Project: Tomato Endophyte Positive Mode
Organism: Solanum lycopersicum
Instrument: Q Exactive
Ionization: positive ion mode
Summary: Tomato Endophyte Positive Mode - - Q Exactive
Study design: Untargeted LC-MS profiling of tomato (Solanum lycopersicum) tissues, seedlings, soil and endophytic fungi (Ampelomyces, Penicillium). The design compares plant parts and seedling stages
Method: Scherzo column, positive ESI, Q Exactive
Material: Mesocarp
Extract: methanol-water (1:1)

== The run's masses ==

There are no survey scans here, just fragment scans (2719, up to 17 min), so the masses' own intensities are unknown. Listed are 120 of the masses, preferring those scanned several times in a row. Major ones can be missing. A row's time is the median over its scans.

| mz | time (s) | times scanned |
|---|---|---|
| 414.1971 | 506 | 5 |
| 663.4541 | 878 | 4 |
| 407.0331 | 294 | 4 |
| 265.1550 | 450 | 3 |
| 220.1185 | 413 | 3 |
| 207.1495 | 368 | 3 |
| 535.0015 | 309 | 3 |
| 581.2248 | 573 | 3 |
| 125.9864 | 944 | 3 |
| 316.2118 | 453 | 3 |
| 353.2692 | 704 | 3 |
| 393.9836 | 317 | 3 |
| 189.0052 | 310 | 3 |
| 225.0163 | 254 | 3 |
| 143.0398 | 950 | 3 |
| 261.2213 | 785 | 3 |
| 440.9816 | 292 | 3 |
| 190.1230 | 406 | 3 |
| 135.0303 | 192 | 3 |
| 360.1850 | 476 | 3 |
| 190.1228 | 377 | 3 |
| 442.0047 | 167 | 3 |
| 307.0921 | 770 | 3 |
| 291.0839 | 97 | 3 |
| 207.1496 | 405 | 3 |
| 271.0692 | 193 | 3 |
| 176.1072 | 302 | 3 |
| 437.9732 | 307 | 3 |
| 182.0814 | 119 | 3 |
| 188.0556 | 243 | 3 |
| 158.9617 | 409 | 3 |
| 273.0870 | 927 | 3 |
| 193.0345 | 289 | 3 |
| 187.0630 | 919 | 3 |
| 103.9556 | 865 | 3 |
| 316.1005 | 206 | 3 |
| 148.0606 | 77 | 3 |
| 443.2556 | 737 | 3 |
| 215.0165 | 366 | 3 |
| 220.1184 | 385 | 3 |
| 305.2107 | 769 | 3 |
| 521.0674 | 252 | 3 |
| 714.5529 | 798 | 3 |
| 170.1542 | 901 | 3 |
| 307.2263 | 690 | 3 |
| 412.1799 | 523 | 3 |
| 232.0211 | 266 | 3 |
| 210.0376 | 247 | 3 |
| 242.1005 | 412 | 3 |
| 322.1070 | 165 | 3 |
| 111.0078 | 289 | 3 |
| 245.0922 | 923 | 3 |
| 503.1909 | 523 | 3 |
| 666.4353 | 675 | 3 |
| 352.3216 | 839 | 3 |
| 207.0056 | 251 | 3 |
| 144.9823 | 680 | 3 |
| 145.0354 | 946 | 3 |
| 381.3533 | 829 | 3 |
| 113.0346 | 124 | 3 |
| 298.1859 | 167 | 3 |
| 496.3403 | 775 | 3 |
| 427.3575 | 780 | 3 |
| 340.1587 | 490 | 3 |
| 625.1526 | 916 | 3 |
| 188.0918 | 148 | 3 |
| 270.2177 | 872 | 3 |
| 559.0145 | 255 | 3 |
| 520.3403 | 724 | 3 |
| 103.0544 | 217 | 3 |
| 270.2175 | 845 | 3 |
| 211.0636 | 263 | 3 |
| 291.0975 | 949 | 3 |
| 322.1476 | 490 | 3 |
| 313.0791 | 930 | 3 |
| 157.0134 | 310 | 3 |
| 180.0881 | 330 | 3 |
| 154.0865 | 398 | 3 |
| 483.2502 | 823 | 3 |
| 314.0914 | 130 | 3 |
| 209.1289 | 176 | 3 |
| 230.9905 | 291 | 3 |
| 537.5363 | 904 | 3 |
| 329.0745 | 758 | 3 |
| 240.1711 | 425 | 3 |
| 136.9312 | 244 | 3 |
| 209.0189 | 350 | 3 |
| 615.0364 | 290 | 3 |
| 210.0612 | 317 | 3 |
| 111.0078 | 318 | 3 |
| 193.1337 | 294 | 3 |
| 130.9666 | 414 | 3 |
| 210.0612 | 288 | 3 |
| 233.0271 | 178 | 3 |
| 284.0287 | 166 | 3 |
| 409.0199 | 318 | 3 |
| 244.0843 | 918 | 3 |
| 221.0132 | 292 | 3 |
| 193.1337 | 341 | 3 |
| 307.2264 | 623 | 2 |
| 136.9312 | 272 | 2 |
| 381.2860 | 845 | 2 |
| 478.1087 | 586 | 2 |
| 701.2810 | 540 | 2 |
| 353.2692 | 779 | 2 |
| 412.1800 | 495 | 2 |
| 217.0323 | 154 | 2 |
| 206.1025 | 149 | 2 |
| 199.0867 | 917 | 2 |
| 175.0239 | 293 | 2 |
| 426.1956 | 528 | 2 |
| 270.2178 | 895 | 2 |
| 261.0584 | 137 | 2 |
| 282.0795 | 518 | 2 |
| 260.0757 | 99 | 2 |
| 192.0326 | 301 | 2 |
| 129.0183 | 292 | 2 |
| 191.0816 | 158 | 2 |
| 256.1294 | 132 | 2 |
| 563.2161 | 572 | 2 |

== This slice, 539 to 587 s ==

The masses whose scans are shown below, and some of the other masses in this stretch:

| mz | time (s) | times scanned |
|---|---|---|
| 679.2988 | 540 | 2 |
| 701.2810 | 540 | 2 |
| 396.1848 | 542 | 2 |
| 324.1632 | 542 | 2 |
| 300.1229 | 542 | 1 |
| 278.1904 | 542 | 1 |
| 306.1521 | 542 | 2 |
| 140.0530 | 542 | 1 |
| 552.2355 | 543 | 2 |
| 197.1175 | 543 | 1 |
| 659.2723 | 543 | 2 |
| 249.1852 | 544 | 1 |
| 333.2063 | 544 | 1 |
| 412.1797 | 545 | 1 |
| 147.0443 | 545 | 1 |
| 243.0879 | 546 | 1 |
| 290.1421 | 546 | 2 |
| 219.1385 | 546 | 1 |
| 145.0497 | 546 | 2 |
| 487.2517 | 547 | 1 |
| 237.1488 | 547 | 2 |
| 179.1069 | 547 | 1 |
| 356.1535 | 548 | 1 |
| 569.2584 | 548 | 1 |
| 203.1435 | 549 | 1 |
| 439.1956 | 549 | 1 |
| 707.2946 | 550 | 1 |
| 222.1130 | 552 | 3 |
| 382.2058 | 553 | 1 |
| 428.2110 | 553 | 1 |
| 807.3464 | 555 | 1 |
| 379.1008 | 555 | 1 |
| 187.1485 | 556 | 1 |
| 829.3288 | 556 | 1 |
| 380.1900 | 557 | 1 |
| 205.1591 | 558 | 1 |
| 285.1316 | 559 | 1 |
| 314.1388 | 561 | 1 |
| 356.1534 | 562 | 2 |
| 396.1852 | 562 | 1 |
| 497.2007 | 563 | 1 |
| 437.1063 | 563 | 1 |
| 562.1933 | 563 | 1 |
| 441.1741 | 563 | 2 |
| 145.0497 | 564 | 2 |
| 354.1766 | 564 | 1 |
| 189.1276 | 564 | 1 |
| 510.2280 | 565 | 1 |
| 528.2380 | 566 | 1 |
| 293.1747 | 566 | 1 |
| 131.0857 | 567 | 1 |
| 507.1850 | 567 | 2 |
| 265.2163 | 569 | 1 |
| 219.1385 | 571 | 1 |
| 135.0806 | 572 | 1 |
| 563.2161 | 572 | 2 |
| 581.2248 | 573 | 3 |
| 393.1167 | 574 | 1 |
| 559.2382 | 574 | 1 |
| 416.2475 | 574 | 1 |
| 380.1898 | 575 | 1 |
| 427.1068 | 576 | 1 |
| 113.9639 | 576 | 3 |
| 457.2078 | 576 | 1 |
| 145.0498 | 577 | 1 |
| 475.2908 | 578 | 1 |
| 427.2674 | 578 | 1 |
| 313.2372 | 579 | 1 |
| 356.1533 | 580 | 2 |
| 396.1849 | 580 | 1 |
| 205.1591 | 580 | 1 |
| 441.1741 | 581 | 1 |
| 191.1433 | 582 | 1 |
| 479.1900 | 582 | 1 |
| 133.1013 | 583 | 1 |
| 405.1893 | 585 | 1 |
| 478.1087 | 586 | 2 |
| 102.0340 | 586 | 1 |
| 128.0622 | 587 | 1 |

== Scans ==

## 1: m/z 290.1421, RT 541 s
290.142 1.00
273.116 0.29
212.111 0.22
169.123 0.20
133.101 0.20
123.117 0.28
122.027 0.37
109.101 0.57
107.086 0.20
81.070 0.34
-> Ion C13H24NO4S+, likely [M+H]+ of C13H23NO4S; structure open. Estimated probability 0.71.
Peaks: 81.070: C6H9+ | 107.086: C8H11+ | 109.101: C8H13+ | 122.027: C3H8NO2S+ | 123.117: C9H15+ | 133.101: C10H13+ | 169.123: C10H17O2+ | 212.111: C11H18NOS+ (C2H6O3 lost) | 273.116: C13H21O4S+ (NH3 lost) | 290.142: C13H24NO4S+ precursor

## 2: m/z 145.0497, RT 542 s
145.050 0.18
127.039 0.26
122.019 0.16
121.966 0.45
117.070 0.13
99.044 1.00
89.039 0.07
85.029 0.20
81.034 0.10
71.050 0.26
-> The ion is C6H9O4+. Estimated probability 1.00.
Peaks: 71.050: C4H7O+ (C2H2O3 lost) | 81.034: C5H5O+ (CH2O2 + H2O lost) | 85.029: C4H5O2+ (C2H4O2 lost) | 99.044: C5H7O2+ (CH2O2 lost) | 127.039: C6H7O3+ (H2O lost) | 145.050: C6H9O4+ precursor

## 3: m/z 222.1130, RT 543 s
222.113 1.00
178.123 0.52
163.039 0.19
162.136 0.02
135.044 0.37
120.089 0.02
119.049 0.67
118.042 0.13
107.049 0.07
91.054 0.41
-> The ion is C12H16NO3+. Estimated probability 1.00.
Peaks: 91.054: C7H7+ | 107.049: C7H7O+ | 118.042: C8H6O+• | 119.049: C8H7O+ | 135.044: C8H7O2+ (C4H9NO lost) | 163.039: C9H7O3+ (C3H9N lost) | 178.123: C11H16NO+ (CO2 lost) | 222.113: C12H16NO3+ precursor

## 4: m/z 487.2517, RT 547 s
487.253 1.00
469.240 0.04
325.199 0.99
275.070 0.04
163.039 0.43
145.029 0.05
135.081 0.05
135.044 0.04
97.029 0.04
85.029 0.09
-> Ion C22H40NaO10+, likely [M+Na]+ of C22H40O10; structure open. Estimated probability 0.94.
Peaks: 85.029: C4H5O2+ | 97.029: C5H5O2+ | 135.044: C8H7O2+ | 135.081: C9H11O+ | 145.029: C9H5O2+ | 163.039: C9H7O3+ | 325.199: C16H30NaO5+ | 469.240: C22H38NaO9+ (H2O lost) | 487.253: C22H40NaO10+ precursor

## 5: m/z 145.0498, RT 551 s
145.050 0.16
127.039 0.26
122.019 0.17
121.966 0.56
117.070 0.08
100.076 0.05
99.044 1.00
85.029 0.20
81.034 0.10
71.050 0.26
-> The ion is C6H9O4+. Estimated probability 1.00.
Peaks: 71.050: C4H7O+ (C2H2O3 lost) | 81.034: C5H5O+ (CH2O2 + H2O lost) | 85.029: C4H5O2+ (C2H4O2 lost) | 99.044: C5H7O2+ (CH2O2 lost) | 127.039: C6H7O3+ (H2O lost) | 145.050: C6H9O4+ precursor

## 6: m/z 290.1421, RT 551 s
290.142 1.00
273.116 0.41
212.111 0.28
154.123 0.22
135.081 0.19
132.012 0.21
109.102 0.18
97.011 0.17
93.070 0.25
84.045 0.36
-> Ion C13H24NO4S+, likely [M+H]+ of C13H23NO4S; structure open. Estimated probability 0.96.
Candidates for C13H23NO4S [M+H]+, with the chance of each: COC(=O)CCCCCCCC1NC(C(=O)O)CS1 (in silico) (0.19) | none of these (0.81)
Peaks: 84.045: C4H6NO+ | 93.070: C7H9+ | 97.011: C5H5S+ | 109.102: C8H13+ | 132.012: C4H6NO2S+ | 135.081: C9H11O+ | 154.123: C9H16NO+ | 212.111: C11H18NOS+ (C2H6O3 lost) | 273.116: C13H21O4S+ (NH3 lost) | 290.142: C13H24NO4S+ precursor

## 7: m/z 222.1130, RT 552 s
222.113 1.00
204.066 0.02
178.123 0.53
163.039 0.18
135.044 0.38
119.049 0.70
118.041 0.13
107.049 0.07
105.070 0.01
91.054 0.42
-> The ion is C12H16NO3+. Estimated probability 1.00.
Peaks: 91.054: C7H7+ | 107.049: C7H7O+ | 118.041: C8H6O+• | 119.049: C8H7O+ | 135.044: C8H7O2+ (C4H9NO lost) | 163.039: C9H7O3+ (C3H9N lost) | 178.123: C11H16NO+ (CO2 lost) | 222.113: C12H16NO3+ precursor

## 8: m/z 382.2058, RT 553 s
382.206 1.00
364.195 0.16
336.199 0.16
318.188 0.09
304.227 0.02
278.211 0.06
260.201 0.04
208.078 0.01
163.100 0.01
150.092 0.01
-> Best ion formula, uncertain: C20H32NO4S+. Estimated probability 0.70.
Peaks: 150.092: C9H12NO+ | 260.201: C17H26NO+ | 278.211: C17H28NO2+ | 304.227: C19H30NO2+ (CH2O2S lost) | 318.188: C19H28NOS+ (CH2O2 + H2O lost) | 336.199: C19H30NO2S+ (CH2O2 lost) | 364.195: C20H30NO3S+ (H2O lost) | 382.206: C20H32NO4S+ precursor

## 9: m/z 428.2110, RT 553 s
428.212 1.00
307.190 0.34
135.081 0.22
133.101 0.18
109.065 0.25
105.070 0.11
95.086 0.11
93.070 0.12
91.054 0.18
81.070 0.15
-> Best ion formula, uncertain: C21H34NO6S+. Estimated probability 0.63.
Peaks: 81.070: C6H9+ | 91.054: C7H7+ | 93.070: C7H9+ | 95.086: C7H11+ | 105.070: C8H9+ | 109.065: C7H9O+ | 133.101: C10H13+ | 135.081: C9H11O+ | 307.190: C18H27O4+ | 428.212: C21H34NO6S+ precursor

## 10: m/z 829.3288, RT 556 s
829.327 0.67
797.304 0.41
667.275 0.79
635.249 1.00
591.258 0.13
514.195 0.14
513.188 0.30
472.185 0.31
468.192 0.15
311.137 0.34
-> [M+Na]+ of C41H50N4O13; a weak lead is C=CC1=C(C)C(Cc2[nH]c(C3c4[nH]c(Cc5[nH]c(C=O)c(C)c5CCOC5OC(CO)C(O)C(O)C5O)c(C)c4C(=O)C3C(=O)OC)c(CCC(=O)O)c2C)NC1=O or something close to it. Estimated probability 0.52.
Candidates for C41H50N4O13 [M+Na]+, with the chance of each: C=CC1=C(C)C(Cc2[nH]c(C3c4[nH]c(Cc5[nH]c(C=O)c(C)c5CCOC5OC(CO)C(O)C(O)C5O)c(C)c4C(=O)C3C(=O)OC)c(CCC(=O)O)c2C)NC1=O (0.41) | C=CC1=C(C)C(Cc2[nH]c(C3c4[nH]c(Cc5[nH]c(C=O)c(C)c5CCO)c(C)c4C(=O)C3C(=O)OC)c(CCC(=O)OC3OC(CO)C(O)C(O)C3O)c2C)NC1=O (in silico) (0.03) | none of these (0.56)
Peaks: 667.275: C35H40N4NaO8+ | 797.304: C40H46N4NaO12+ (CH4O lost) | 829.327: C41H50N4NaO13+ precursor

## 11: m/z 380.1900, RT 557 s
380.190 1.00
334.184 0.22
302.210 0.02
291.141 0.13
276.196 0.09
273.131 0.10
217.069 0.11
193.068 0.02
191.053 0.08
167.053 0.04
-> Ion C20H30NO4S+, likely [M+H]+ of C20H29NO4S; structure open. Estimated probability 0.76.
Peaks: 167.053: C9H11OS+ | 191.053: C11H11OS+ | 193.068: C11H13OS+ | 217.069: C13H13OS+ | 273.131: C17H21OS+ | 276.196: C17H26NO2+ | 291.141: C17H23O2S+ (C3H7NO2 lost) | 334.184: C19H28NO2S+ (CH2O2 lost) | 380.190: C20H30NO4S+ precursor

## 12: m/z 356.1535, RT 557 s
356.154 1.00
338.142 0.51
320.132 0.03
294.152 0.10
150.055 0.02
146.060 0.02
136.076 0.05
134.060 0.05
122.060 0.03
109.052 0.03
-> Mass differences fit H2O to 338.142. Candidate ion formulas, none certain: C17H26NO5S+ 0.86. The first would be C17H25NO5S as [M+H]+. Under C17H26NO5S+: fragment formulas: 338.142 C17H24NO4S+, 320.132 C17H22NO3S+, 294.152 C16H24NO2S+, 150.055 C8H8NO2+, 146.060 C9H8NO+, 136.076 C8H10NO+, 134.060 C8H8NO+, 122.060 C7H8NO+. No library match.

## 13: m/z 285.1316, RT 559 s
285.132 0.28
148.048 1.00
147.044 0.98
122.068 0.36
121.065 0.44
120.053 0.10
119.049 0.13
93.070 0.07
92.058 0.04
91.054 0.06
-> Low-mass fragments fit 121.065 C8H9O+, 93.070 C7H9+, 91.054 C7H7+. No formula scored well. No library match.

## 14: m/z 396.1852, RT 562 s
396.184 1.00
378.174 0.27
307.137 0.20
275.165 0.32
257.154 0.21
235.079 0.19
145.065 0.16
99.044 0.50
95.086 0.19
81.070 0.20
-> [M+H]+ of C20H29NO5S; a weak lead is latrunculin B, CC1=CC(=O)OC2CC(CCC(C)C=CCC1)OC(O)(C1CSC(=O)N1)C2 or something close to it. Estimated probability 0.58.
Candidates for C20H29NO5S [M+H]+, with the chance of each: latrunculin B, CC1=CC(=O)OC2CC(CCC(C)C=CCC1)OC(O)(C1CSC(=O)N1)C2 (0.45) | COC1(C2CSC(=O)N2)CC2CC(CCCC=CCCC(C)=CC(=O)O2)O1 (0.04) | CC1C=CCCC(C)CC(=O)OC2CC(C=C1)OC(O)(C1CSC(=O)N1)C2 (0.04) | none of these (0.47)
Peaks: 81.070: C6H9+ | 95.086: C7H11+ | 99.044: C5H7O2+ | 145.065: C10H9O+ | 235.079: C13H15O2S+ | 257.154: C17H21O2+ | 275.165: C17H23O3+ | 307.137: C17H23O3S+ (C3H7NO2 lost) | 378.174: C20H28NO4S+ (H2O lost) | 396.184: C20H30NO5S+ precursor

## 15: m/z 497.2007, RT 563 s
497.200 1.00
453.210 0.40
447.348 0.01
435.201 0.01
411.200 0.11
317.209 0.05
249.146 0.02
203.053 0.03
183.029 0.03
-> Ion C22H34NaO11+, likely [M+Na]+ of C22H34O11; structure open. Estimated probability 0.90.
Peaks: 183.029: C8H7O5+ | 203.053: C6H12NaO6+ | 249.146: C13H22NaO3+ | 317.209: C18H30NaO3+ | 411.200: C19H32NaO8+ (C3H2O3 lost) | 453.210: C21H34NaO9+ (CO2 lost) | 497.200: C22H34NaO11+ precursor

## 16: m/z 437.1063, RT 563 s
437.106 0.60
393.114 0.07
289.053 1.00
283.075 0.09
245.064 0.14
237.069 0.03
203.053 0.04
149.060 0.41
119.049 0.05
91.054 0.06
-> Best ion formula, uncertain: C18H22NaO11+. Another ion of the same compound would help confirm this. Estimated probability 0.73.
Peaks: 91.054: C7H7+ | 119.049: C8H7O+ | 149.060: C9H9O2+ | 245.064: C8H14NaO7+ | 289.053: C9H14NaO9+ | 393.114: C17H22NaO9+ (CO2 lost) | 437.106: C18H22NaO11+ precursor

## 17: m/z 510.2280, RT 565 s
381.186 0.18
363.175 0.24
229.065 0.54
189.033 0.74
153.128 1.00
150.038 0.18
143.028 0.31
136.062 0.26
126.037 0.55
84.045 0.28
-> Mass differences fit C5H7NO3 to 381.186. Low-mass fragments fit 153.128 C10H17O+, 84.045 C4H6NO+. Often a marker: 84.045 (glutamate or glutamine fragment); isomers are possible. Candidate ion formulas, none certain: C24H36N3O7S+ 0.12. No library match.

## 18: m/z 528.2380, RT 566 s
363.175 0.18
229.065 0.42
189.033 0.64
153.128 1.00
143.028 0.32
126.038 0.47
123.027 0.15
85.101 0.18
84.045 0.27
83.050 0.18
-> Low-mass fragments fit 153.128 C10H17O+, 85.101 C6H13+, 84.045 C4H6NO+, 83.050 C5H7O+. Often a marker: 84.045 (glutamate or glutamine fragment); isomers are possible. Candidate ion formulas, none certain: C24H38N3O8S+ 0.12. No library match.

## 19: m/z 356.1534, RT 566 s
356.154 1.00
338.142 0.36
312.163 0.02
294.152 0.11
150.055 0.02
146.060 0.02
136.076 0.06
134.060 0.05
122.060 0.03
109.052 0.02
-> Mass differences fit H2O to 338.142. Candidate ion formulas, none certain: C17H26NO5S+ 0.87. The first would be C17H25NO5S as [M+H]+. Under C17H26NO5S+: fragment formulas: 338.142 C17H24NO4S+, 312.163 C16H26NO3S+, 294.152 C16H24NO2S+, 150.055 C8H8NO2+, 146.060 C9H8NO+, 136.076 C8H10NO+, 134.060 C8H8NO+, 122.060 C7H8NO+. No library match.

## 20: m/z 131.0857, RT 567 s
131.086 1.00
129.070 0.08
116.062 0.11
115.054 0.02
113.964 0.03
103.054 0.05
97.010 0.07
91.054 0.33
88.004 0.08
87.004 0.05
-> Best ion formula, uncertain: C10H11+. Estimated probability 0.70.
Peaks: 91.054: C7H7+ (C3H4 lost) | 103.054: C8H7+ (C2H4 lost) | 115.054: C9H7+ (CH4 lost) | 116.062: C9H8+• | 131.086: C10H11+ precursor

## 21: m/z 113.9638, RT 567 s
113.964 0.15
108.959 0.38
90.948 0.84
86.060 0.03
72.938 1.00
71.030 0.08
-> Probably not a sample metabolite as such: iron adduct ion, FeC2H4NO+. Estimated probability 0.97.

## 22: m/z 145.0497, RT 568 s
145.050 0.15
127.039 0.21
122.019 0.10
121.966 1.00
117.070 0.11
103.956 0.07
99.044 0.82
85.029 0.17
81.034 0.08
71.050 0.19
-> The ion is C6H9O4+. This scan alone may not settle the call. Estimated probability 0.98.
Peaks: 71.050: C4H7O+ (C2H2O3 lost) | 81.034: C5H5O+ (CH2O2 + H2O lost) | 85.029: C4H5O2+ (C2H4O2 lost) | 99.044: C5H7O2+ (CH2O2 lost) | 127.039: C6H7O3+ (H2O lost) | 145.050: C6H9O4+ precursor

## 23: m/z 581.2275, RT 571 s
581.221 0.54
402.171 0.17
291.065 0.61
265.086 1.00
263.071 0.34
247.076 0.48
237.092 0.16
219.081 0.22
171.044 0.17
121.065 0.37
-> Candidate ion formulas, none certain: C32H32F3N2O5+ 0.82; C34H33N2O7+ 0.11. The first would be C32H31F3N2O5 as [M+H]+. Under C32H32F3N2O5+: peaks explained: 171.044 C11H7O2+, 121.065 C8H9O+. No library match.

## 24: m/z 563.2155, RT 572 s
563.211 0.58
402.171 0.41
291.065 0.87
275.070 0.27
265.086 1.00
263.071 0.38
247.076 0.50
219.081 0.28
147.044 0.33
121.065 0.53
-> Low-mass fragments fit 121.065 C8H9O+. No formula scored well. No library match.

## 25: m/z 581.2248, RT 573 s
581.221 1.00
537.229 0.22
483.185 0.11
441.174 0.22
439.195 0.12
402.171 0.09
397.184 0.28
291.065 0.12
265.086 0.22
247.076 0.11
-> Ion C26H38NaO13+, likely [M+Na]+ of C26H38O13; structure open. This scan alone may not settle the call. Estimated probability 0.92.
Peaks: 247.076: C17H11O2+ | 265.086: C17H13O3+ | 291.065: C18H11O4+ | 397.184: C18H30NaO8+ | 537.229: C25H38NaO11+ (CO2 lost) | 581.221: C26H38NaO13+ precursor

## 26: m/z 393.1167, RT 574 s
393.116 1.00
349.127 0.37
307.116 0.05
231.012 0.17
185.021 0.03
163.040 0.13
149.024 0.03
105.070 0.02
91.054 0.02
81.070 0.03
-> Best ion formula, uncertain: C17H22NaO9+. Estimated probability 0.69.
Peaks: 81.070: C6H9+ | 91.054: C7H7+ | 105.070: C8H9+ | 149.024: C8H5O3+ | 163.040: C9H7O3+ | 185.021: C9H6NaO3+ | 231.012: C6H8NaO8+ | 307.116: C14H20NaO6+ (C3H2O3 lost) | 349.127: C16H22NaO7+ (CO2 lost) | 393.116: C17H22NaO9+ precursor

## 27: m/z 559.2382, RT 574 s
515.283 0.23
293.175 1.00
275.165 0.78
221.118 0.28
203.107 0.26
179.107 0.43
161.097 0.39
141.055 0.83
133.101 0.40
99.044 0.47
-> The ion is C26H39O13+. Estimated probability 0.93.
Peaks: 99.044: C5H7O2+ | 133.101: C10H13+ | 141.055: C7H9O3+ | 161.097: C11H13O+ | 179.107: C11H15O2+ | 203.107: C13H15O2+ | 221.118: C13H17O3+ | 275.165: C17H23O3+ | 293.175: C17H25O4+

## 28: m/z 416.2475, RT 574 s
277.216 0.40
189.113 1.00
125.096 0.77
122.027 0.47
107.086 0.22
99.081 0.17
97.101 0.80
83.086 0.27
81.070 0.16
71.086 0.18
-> Ion C21H38NO5S+, likely [M+H]+ of C21H37NO5S; structure open. Estimated probability 0.70.
Candidates for C21H37NO5S [M+H]+, with the chance of each: CCCCCC=CC(CC(=O)CCCCCCCC(=O)O)SCC(N)C(=O)O (in silico) (0.15) | none of these (0.85)
Peaks: 71.086: C5H11+ | 81.070: C6H9+ | 83.086: C6H11+ | 97.101: C7H13+ | 99.081: C6H11O+ | 107.086: C8H11+ | 122.027: C3H8NO2S+ | 125.096: C8H13O+ | 189.113: C9H17O4+ | 277.216: C18H29O2+

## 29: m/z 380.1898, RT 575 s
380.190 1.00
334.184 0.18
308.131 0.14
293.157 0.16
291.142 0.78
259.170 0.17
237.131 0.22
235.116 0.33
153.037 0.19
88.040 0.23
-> Ion C20H30NO4S+, likely [M+H]+ of C20H29NO4S; structure open. Estimated probability 0.82.
Peaks: 88.040: C3H6NO2+ | 153.037: C8H9OS+ | 235.116: C14H19OS+ | 237.131: C14H21OS+ | 259.170: C17H23O2+ | 291.142: C17H23O2S+ (C3H7NO2 lost) | 293.157: C17H25O2S+ (C3H5NO2 lost) | 308.131: C16H22NO3S+ (C4H8O lost) | 334.184: C19H28NO2S+ (CH2O2 lost) | 380.190: C20H30NO4S+ precursor

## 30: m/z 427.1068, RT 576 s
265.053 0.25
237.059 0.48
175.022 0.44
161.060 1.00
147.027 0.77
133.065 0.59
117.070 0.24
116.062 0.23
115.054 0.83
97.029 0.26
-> Mass differences fit C6H10O5 to 265.053. Candidate ion formulas, none certain: C19H23O9S+ 0.83. The first would be C19H22O9S as [M+H]+. Under C19H23O9S+: peaks explained: 265.053 C13H13O4S+, 237.059 C12H13O3S+, 175.022 C10H7OS+, 161.060 C10H9O2+, 147.027 C9H7S+, 133.065 C9H9O+, 117.070 C9H9+, 115.054 C9H7+, 97.029 C5H5O2+. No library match.

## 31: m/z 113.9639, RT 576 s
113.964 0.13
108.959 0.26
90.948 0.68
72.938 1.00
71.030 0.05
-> Probably not a sample metabolite as such: iron adduct ion, FeC2H4NO+. Estimated probability 0.97.

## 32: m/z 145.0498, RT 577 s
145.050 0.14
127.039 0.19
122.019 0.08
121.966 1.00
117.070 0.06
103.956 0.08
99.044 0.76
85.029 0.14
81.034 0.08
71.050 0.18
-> The ion is C6H9O4+. Estimated probability 1.00.
Peaks: 71.050: C4H7O+ (C2H2O3 lost) | 81.034: C5H5O+ (CH2O2 + H2O lost) | 85.029: C4H5O2+ (C2H4O2 lost) | 99.044: C5H7O2+ (CH2O2 lost) | 127.039: C6H7O3+ (H2O lost) | 145.050: C6H9O4+ precursor

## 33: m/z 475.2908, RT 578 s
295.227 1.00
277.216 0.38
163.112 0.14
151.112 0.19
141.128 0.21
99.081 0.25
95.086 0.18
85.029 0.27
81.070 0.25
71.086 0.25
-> Best ion formula, uncertain: C24H43O9+. Estimated probability 0.76.
Peaks: 71.086: C5H11+ | 81.070: C6H9+ | 85.029: C4H5O2+ | 95.086: C7H11+ | 99.081: C6H11O+ | 141.128: C9H17O+ | 151.112: C10H15O+ | 163.112: C11H15O+ | 277.216: C18H29O2+ | 295.227: C18H31O3+

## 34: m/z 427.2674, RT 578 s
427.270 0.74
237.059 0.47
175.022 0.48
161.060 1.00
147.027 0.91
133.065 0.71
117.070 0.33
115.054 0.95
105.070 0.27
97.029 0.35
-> Low-mass fragments fit 117.070 C9H9+, 115.054 C9H7+, 105.070 C8H9+, 97.029 C5H5O2+. Candidate ion formulas, none certain: C21H40NaO7+ 0.12. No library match.

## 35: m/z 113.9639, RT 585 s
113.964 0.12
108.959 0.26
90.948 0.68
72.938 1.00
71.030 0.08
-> Probably not a sample metabolite as such: iron adduct ion, FeC2H4NO+. Estimated probability 0.97.

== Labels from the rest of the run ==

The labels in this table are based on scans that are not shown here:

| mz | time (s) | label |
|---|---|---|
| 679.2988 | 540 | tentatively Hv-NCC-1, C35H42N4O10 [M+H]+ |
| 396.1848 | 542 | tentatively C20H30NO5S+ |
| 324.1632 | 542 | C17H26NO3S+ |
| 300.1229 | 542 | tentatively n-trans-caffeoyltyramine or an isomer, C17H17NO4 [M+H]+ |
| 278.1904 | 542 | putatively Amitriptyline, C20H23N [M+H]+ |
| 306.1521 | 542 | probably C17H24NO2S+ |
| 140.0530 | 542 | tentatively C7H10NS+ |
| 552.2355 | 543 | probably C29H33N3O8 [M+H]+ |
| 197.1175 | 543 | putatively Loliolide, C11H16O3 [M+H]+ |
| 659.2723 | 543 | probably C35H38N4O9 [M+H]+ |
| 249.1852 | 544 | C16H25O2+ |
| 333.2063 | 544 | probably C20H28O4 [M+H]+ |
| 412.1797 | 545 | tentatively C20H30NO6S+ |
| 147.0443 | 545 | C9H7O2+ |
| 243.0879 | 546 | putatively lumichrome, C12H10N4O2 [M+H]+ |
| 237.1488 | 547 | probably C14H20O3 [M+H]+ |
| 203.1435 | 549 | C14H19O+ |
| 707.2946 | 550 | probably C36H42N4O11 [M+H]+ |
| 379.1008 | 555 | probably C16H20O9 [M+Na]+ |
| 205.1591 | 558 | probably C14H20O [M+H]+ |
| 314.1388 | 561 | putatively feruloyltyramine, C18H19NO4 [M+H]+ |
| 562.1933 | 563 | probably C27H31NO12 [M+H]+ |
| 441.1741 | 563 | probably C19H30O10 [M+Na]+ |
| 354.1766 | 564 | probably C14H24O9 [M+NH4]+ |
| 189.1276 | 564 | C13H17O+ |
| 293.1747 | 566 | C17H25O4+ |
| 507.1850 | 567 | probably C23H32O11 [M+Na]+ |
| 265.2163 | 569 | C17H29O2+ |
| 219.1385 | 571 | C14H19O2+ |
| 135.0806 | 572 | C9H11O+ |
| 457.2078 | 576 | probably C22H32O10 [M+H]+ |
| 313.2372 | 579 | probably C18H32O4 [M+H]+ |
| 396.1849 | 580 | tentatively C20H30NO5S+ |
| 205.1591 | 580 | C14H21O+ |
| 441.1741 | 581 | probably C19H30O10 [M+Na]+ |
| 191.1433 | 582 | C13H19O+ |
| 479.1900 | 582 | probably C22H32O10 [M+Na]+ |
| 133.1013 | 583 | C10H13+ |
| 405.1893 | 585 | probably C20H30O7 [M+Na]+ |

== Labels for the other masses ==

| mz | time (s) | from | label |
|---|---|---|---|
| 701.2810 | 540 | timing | probably [M+Na]+ of the molecule that gives 679.2988 (tentatively Hv-NCC-1) |
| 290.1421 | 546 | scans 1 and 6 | probably C13H23NO4S [M+H]+ |
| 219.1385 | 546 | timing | probably [M+H-H2O]+ of the molecule that gives 237.1488 (C14H20O3) |
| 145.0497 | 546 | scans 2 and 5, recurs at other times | C6H9O4+ (perhaps background, or a peak's tail) |
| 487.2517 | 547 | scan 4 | probably C22H40O10 [M+Na]+ |
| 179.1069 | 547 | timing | probably [M+H-H2O]+ of the molecule that gives 197.1175 (putatively Loliolide) |
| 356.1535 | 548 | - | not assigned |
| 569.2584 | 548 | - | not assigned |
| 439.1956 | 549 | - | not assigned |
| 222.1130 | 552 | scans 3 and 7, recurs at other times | C12H16NO3+ (perhaps background, or a peak's tail) |
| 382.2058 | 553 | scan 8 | tentatively C20H32NO4S+ |
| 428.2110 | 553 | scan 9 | tentatively C21H34NO6S+ |
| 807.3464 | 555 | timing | probably [M+H]+ of the molecule that gives 829.3288 (C41H50N4O13) |
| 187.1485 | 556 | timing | probably [M+H-H2O]+ of the molecule that gives 205.1591 (C14H20O) |
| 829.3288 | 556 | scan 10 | tentatively C=CC1=C(C)C(Cc2[nH]c(C3c4[nH]c(Cc5[nH]c(C=O)c(C)c5CCOC5OC(CO)C(O)C(O)C5O)c(C)c4C(=O)C3C(=O)OC)c(CCC(=O)O)c2C)NC1=O or an isomer, C41H50N4O13 [M+Na]+ |
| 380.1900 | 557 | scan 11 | probably C20H29NO4S [M+H]+ |
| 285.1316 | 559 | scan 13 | not assigned |
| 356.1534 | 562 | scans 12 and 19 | not assigned |
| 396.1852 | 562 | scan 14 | tentatively latrunculin B or an isomer, C20H29NO5S [M+H]+ |
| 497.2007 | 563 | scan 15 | probably C22H34O11 [M+Na]+ |
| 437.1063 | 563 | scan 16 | tentatively C18H22NaO11+ |
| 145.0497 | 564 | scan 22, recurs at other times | probably C6H9O4+ (perhaps background, or a peak's tail) |
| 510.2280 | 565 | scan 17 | not assigned |
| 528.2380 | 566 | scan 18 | not assigned |
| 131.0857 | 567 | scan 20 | tentatively C10H11+ |
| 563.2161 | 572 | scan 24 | not assigned |
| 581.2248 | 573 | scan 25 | probably C26H38O13 [M+Na]+ |
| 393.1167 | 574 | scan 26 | tentatively C17H22NaO9+ |
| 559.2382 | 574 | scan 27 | C26H39O13+ |
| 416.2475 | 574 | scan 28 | probably C21H37NO5S [M+H]+ |
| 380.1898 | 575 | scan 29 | probably C20H29NO4S [M+H]+ |
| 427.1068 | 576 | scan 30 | not assigned |
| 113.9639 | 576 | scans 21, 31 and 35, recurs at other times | probably an iron adduct ion (perhaps background, or a peak's tail) |
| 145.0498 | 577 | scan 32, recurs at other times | C6H9O4+ (perhaps background, or a peak's tail) |
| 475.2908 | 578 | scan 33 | tentatively C24H43O9+ |
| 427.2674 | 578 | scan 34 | not assigned |
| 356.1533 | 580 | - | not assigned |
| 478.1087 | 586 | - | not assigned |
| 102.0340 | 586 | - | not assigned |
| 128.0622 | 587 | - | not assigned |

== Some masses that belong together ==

- At 540 s, 2 masses probably come from one molecule, tentatively Hv-NCC-1 (C35H42N4O10): 679.2988 [M+H]+ and 701.2810 [M+Na]+.
- At 543 s, 2 masses probably come from one molecule, putatively Loliolide (C11H16O3): 197.1175 [M+H]+ and 179.1069 [M+H-H2O]+.
- At 547 s, 2 masses probably come from one molecule, C14H20O3: 237.1488 [M+H]+ and 219.1385 [M+H-H2O]+.
- At 556 s, 2 masses probably come from one molecule, tentatively C=CC1=C(C)C(Cc2[nH]c(C3c4[nH]c(Cc5[nH]c(C=O)c(C)c5CCOC5OC(CO)C(O)C(O)C5O)c(C)c4C(=O)C3C(=O)OC)c(CCC(=O)O)c2C)NC1=O or an isomer (C41H50N4O13): 829.3288 [M+Na]+ and 807.3464 [M+H]+.
- At 558 s, 2 masses probably come from one molecule, C14H20O: 205.1591 [M+H]+ and 187.1485 [M+H-H2O]+.